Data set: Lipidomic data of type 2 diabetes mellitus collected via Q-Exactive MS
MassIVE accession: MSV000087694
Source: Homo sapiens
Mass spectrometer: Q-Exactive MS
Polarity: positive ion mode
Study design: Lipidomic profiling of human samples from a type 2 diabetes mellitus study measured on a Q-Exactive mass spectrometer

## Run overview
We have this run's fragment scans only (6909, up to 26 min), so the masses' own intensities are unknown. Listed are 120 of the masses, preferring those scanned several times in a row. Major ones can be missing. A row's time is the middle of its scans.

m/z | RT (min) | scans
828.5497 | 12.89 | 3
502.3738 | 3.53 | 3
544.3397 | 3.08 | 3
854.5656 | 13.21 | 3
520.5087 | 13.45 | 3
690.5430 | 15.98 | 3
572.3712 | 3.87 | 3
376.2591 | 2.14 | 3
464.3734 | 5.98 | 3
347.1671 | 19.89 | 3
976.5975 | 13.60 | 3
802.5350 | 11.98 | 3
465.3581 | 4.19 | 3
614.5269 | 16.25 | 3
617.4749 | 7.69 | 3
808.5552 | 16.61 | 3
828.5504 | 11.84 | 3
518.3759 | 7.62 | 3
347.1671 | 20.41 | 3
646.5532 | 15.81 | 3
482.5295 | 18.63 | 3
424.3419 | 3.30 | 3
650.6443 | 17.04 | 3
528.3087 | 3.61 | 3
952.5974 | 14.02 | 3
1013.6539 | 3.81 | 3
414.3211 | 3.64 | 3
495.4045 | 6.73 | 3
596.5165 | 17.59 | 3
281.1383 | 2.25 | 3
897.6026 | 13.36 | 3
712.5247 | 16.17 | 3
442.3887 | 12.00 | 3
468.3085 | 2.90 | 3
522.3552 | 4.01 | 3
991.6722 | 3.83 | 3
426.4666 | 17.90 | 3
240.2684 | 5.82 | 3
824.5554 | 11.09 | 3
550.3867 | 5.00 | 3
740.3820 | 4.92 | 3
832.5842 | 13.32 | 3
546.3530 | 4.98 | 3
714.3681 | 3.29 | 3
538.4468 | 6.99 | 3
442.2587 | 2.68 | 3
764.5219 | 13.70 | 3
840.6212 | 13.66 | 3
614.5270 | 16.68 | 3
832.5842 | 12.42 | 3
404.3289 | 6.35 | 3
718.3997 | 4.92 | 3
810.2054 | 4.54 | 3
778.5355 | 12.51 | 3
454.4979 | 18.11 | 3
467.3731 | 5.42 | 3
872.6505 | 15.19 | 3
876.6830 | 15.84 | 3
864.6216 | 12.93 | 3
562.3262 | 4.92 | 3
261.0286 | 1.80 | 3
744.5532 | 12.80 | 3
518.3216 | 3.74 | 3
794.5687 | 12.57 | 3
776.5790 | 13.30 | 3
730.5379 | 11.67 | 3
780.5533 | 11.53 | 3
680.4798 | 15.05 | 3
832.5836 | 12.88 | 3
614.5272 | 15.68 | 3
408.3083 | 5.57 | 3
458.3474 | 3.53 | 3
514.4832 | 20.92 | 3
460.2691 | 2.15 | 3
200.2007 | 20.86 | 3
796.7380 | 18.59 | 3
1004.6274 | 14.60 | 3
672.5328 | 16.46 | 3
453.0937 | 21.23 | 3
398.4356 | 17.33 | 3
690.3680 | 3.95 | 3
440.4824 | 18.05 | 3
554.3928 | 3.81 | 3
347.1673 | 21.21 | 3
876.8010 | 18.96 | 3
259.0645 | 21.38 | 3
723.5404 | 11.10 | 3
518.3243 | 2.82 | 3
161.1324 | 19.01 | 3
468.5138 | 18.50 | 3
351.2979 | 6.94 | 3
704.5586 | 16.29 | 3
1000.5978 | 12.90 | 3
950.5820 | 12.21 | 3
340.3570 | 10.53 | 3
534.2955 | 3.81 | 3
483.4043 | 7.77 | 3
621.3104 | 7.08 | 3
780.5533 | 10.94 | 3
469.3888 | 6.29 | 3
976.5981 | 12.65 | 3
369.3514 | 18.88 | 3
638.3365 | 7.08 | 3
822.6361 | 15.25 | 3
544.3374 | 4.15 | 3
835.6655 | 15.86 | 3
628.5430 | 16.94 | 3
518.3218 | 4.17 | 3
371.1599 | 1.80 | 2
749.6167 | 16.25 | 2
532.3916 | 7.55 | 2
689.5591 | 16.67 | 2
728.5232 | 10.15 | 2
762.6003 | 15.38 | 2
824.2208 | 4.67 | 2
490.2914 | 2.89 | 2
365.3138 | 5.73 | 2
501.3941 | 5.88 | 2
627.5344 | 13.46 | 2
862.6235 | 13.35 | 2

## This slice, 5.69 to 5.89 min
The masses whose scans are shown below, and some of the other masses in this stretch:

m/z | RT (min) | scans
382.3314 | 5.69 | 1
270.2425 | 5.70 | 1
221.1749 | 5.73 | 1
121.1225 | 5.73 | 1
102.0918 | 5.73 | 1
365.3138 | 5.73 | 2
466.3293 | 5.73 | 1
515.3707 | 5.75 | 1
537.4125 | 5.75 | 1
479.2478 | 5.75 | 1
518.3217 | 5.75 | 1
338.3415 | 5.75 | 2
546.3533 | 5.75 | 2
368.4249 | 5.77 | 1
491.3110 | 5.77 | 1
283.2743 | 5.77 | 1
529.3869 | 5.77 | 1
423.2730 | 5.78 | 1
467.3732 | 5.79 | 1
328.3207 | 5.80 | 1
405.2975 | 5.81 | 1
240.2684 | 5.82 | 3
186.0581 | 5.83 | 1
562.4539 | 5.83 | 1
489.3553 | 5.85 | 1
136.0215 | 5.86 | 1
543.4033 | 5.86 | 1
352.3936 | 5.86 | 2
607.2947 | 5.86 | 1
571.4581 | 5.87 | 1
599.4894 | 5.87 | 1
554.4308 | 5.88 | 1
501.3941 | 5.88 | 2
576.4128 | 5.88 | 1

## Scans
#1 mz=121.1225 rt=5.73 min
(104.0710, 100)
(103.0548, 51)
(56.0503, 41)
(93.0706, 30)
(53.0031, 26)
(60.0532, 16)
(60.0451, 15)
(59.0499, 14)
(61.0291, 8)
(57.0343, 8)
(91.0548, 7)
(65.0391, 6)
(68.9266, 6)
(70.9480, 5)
No annotation.

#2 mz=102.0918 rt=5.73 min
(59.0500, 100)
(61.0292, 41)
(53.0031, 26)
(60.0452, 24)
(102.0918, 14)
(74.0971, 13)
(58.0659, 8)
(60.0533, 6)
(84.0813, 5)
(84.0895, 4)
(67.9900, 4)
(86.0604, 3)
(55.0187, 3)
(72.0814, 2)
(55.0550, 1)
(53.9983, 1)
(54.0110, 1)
Ion formula probably C5H12NO+.
Peak formulas, by exact mass:
58.0659 = C3H8N+ loss of C2H4O
59.0500 = C3H7O+ loss of C2H5N
60.0452 = C2H6NO+ loss of C3H6
74.0971 = C4H12N+ loss of CO
84.0813 = C5H10N+ loss of H2O
102.0918 = C5H12NO+ (precursor)

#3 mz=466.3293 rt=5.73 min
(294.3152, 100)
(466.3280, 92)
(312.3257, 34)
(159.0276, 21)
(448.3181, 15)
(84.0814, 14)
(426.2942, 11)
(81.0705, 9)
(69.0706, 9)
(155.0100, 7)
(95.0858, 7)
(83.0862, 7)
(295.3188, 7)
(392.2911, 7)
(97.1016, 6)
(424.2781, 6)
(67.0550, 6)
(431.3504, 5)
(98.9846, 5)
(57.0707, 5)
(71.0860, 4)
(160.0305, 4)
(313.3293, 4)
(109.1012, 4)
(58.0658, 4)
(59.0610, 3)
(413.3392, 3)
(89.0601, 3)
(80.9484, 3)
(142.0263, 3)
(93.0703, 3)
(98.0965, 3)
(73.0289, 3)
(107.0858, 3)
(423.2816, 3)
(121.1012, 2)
Composition C23H49NO6P+; not identified further.

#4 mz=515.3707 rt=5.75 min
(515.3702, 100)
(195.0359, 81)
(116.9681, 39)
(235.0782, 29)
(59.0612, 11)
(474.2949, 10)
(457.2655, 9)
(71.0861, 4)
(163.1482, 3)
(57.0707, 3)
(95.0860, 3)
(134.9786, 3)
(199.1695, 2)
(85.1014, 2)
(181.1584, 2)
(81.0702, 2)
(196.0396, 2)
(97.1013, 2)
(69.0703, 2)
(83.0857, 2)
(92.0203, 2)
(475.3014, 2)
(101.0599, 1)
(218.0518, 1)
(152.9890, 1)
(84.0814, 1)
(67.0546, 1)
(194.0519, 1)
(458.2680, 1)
Ion formula probably C30H52NaO5+. Another ion of the same compound would help confirm this. Some main peaks are unassigned, so the spectrum may be mixed.

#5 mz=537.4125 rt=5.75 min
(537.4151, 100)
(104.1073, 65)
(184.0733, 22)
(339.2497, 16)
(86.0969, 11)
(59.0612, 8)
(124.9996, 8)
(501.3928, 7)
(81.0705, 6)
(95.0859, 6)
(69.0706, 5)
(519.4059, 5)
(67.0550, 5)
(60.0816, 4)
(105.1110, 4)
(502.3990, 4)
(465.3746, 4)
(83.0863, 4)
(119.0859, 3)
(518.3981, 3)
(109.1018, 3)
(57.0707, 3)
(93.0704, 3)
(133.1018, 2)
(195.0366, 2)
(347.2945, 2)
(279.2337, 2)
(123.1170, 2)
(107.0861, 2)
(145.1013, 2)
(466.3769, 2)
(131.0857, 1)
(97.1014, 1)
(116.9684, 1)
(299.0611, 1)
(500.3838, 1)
Neutral losses: 2 H2O to 501.3928. Small ions: 119.0859 C9H11+, 104.1073 C5H14NO+, 95.0859 C7H11+, 86.0969 C5H12N+, 83.0863 C6H11+, 81.0705 C6H9+, 69.0706 C5H9+.

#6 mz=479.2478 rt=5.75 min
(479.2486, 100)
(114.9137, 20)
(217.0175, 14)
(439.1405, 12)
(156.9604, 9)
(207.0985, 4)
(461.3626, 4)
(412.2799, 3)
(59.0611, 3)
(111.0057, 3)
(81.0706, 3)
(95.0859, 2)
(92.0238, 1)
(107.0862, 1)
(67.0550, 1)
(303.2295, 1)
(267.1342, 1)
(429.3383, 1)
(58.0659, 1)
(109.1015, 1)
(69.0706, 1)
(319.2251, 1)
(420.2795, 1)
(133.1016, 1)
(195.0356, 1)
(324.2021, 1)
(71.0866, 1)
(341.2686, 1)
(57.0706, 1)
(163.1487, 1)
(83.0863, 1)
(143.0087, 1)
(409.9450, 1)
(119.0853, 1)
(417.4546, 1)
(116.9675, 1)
Small ions: 109.1015 C8H13+, 107.0862 C8H11+, 95.0859 C7H11+, 81.0706 C6H9+, 59.0611 C2H7N2+.

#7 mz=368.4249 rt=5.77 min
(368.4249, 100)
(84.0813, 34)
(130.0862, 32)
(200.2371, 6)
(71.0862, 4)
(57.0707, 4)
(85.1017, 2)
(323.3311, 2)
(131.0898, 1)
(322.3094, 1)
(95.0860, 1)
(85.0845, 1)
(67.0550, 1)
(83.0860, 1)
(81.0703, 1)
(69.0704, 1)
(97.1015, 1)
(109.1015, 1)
Likely formula C25H53N ([M+H]+, ion C25H54N+).

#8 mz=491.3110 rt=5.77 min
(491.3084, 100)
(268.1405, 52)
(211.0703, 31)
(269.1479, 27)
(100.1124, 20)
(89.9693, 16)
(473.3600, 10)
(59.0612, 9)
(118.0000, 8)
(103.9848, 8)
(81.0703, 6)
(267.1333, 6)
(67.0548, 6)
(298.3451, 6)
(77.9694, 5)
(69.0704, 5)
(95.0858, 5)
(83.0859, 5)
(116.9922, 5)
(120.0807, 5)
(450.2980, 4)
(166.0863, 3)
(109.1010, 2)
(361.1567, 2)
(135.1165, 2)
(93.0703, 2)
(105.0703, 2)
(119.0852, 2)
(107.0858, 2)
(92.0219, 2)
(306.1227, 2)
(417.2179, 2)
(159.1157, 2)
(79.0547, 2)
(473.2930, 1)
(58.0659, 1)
Small ions: 120.0807 C8H10N+, 100.1124 C6H14N+, 95.0858 C7H11+, 83.0859 C6H11+, 81.0703 C6H9+, 69.0704 C5H9+, 67.0548 C5H7+.

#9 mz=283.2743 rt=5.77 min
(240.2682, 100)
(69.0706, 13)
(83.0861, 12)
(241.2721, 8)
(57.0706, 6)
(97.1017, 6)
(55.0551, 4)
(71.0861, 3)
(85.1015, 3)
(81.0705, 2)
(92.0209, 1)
Likely formula C17H34N2O ([M+H]+, ion C17H35N2O+).

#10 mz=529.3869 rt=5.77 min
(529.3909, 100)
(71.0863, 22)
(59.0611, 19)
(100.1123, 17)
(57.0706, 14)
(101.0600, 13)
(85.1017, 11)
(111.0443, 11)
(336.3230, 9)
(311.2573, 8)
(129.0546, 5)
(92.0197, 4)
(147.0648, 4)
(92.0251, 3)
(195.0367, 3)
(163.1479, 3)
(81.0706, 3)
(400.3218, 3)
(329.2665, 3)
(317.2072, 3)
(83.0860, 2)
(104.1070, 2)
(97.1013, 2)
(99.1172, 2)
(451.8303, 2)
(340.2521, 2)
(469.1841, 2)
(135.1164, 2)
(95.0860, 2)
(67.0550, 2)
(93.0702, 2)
Small ions: 129.0546 C6H9O3+, 111.0443 C6H7O2+, 104.1070 C5H14NO+, 101.0600 C5H9O2+, 100.1123 C6H14N+, 99.1172 C7H15+, 97.1013 C7H13+, 95.0860 C7H11+, 93.0702 C7H9+, 92.0251 C4H2N3+, 85.1017 C6H13+, 83.0860 C6H11+, 81.0706 C6H9+.

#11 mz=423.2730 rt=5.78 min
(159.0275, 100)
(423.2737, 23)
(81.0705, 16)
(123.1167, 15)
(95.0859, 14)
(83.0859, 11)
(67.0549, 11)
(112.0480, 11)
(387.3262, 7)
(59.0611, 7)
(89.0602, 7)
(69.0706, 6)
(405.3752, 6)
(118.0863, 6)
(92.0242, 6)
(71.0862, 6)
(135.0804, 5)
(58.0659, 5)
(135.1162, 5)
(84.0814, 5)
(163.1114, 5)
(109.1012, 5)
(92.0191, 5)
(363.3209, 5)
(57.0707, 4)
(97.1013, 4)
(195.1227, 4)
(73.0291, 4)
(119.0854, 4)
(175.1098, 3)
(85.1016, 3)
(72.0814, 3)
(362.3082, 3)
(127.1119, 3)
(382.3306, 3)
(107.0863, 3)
Small ions: 135.0804 C9H11O+, 123.1167 C9H15+, 118.0863 C5H12NO2+, 95.0859 C7H11+, 92.0242 C4H2N3+, 89.0602 C4H9O2+, 83.0859 C6H11+, 81.0705 C6H9+, 71.0862 C5H11+, 69.0706 C5H9+, 67.0549 C5H7+, 59.0611 C2H7N2+.

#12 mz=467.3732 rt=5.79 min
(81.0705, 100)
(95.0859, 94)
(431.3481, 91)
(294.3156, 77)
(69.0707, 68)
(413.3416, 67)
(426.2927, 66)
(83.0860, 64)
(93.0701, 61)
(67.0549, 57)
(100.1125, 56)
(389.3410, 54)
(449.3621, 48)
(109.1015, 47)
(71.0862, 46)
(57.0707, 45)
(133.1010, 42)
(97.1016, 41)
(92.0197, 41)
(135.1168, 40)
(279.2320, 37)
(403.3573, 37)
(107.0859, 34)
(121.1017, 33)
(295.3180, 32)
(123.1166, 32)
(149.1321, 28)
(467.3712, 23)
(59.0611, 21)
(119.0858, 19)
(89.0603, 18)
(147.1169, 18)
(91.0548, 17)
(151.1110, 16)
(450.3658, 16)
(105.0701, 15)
Neutral losses: CH2O2 + H2O to 403.3573. Small ions: 147.1169 C11H15+, 135.1168 C10H15+, 121.1017 C9H13+, 119.0858 C9H11+, 109.1015 C8H13+, 107.0859 C8H11+, 105.0701 C8H9+, 100.1125 C6H14N+, 97.1016 C7H13+, 95.0859 C7H11+, 93.0701 C7H9+, 91.0548 C7H7+, 89.0603 C4H9O2+, 83.0860 C6H11+, 81.0705 C6H9+, 71.0862 C5H11+, 67.0549 C5H7+, 59.0611 C2H7N2+.

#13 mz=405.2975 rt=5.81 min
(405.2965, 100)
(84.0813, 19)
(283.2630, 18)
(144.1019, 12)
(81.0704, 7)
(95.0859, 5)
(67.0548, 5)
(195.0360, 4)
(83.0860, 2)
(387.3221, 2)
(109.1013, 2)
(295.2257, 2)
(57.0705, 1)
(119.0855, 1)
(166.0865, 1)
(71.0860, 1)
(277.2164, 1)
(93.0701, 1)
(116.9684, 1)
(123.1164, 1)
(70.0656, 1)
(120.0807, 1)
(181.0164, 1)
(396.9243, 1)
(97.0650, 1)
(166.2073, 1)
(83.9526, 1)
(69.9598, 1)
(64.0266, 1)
Small ions: 144.1019 C7H14NO2+, 120.0807 C8H10N+, 119.0855 C9H11+, 109.1013 C8H13+, 97.0650 C6H9O+, 95.0859 C7H11+, 93.0701 C7H9+, 84.0813 C5H10N+, 83.0860 C6H11+, 81.0704 C6H9+, 71.0860 C5H11+, 70.0656 C4H8N+, 67.0548 C5H7+, 57.0705 C4H9+.

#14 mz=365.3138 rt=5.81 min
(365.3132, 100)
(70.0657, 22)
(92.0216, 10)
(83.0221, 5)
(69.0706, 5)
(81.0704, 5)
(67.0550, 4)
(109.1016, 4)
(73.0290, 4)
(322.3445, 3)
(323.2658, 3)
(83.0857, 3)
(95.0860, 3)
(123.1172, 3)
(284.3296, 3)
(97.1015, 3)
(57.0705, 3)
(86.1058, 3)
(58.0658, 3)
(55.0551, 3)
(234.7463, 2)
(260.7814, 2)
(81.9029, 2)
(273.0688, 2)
Small ions: 123.1172 C9H15+, 109.1016 C8H13+, 97.1015 C7H13+, 95.0860 C7H11+, 83.0857 C6H11+, 81.0704 C6H9+, 73.0290 C3H5O2+, 70.0657 C4H8N+, 69.0706 C5H9+, 58.0658 C3H8N+, 57.0705 C4H9+.

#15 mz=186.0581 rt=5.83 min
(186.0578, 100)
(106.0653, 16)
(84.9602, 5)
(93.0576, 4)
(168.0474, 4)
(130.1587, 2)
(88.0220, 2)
Ion formula probably C8H12NO2S+.
Peak formulas, by exact mass:
88.0220 = C3H6NS+ loss of C5H6O2
93.0576 = C6H7N+•
106.0653 = C7H8N+ loss of CH4O2S
168.0474 = C8H10NOS+ loss of H2O
186.0578 = C8H12NO2S+ (precursor)

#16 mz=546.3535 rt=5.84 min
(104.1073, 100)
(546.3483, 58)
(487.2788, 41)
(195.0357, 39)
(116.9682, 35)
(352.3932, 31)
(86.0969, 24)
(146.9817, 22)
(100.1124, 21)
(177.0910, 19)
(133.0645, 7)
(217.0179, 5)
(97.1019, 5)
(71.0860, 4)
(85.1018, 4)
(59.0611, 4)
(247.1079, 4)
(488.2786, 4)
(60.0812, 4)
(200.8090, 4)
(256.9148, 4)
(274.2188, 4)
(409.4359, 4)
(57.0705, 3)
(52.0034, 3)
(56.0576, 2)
Small ions: 104.1073 C5H14NO+, 100.1124 C6H14N+, 86.0969 C5H12N+.

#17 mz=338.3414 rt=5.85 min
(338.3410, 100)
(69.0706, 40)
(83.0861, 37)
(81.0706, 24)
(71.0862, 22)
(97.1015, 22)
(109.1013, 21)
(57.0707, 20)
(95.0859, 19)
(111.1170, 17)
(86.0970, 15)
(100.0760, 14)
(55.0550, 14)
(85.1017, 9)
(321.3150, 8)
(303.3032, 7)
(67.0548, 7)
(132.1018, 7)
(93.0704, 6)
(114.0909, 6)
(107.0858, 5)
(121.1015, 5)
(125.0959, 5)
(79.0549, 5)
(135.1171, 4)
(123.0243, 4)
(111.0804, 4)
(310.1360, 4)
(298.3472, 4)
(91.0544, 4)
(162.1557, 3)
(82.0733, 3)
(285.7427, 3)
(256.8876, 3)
A weak lead: FA 22:1 amide, C22H43NO, [M+H]+.
Peak formulas, by exact mass:
55.0550 = C4H7+
57.0707 = C4H9+
67.0548 = C5H7+
69.0706 = C5H9+
71.0862 = C5H11+
79.0549 = C6H7+
81.0706 = C6H9+
83.0861 = C6H11+
85.1017 = C6H13+
86.0970 = C5H12N+
91.0544 = C7H7+
93.0704 = C7H9+
95.0859 = C7H11+
97.1015 = C7H13+
100.0760 = C5H10NO+
107.0858 = C8H11+
109.1013 = C8H13+
111.0804 = C7H11O+
111.1170 = C8H15+
114.0909 = C6H12NO+
121.1015 = C9H13+
125.0959 = C8H13O+
135.1171 = C10H15+
338.3410 = C22H44NO+ (precursor)

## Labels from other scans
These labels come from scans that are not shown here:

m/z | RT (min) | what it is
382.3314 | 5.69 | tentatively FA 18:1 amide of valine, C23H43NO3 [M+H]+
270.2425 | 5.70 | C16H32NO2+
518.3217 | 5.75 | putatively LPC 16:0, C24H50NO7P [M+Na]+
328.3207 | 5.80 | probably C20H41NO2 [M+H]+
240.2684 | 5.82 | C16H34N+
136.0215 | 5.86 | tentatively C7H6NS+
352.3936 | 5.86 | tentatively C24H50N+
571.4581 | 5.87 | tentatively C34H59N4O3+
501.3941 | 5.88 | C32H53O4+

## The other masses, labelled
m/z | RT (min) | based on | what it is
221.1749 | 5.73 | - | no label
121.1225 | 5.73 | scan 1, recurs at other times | no label (perhaps background, or a peak's tail)
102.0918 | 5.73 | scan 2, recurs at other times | tentatively C5H12NO+ (perhaps background, or a peak's tail)
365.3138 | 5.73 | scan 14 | no label
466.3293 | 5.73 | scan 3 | probably C23H49NO6P+
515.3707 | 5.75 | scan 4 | tentatively C30H52NaO5+ (the spectrum may be mixed)
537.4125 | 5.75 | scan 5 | no label
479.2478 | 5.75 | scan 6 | no label
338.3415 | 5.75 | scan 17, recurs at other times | tentatively FA 22:1 amide, C22H43NO [M+H]+, usually a lab contaminant (perhaps background, or a peak's tail)
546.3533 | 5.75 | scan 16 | no label
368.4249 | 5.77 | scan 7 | probably C25H53N [M+H]+
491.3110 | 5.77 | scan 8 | no label
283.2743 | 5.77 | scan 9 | probably C17H34N2O [M+H]+
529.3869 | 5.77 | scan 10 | no label
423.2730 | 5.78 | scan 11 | no label
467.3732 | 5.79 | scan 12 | no label
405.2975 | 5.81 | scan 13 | no label
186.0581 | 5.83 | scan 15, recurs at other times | tentatively C8H12NO2S+ (perhaps background, or a peak's tail)
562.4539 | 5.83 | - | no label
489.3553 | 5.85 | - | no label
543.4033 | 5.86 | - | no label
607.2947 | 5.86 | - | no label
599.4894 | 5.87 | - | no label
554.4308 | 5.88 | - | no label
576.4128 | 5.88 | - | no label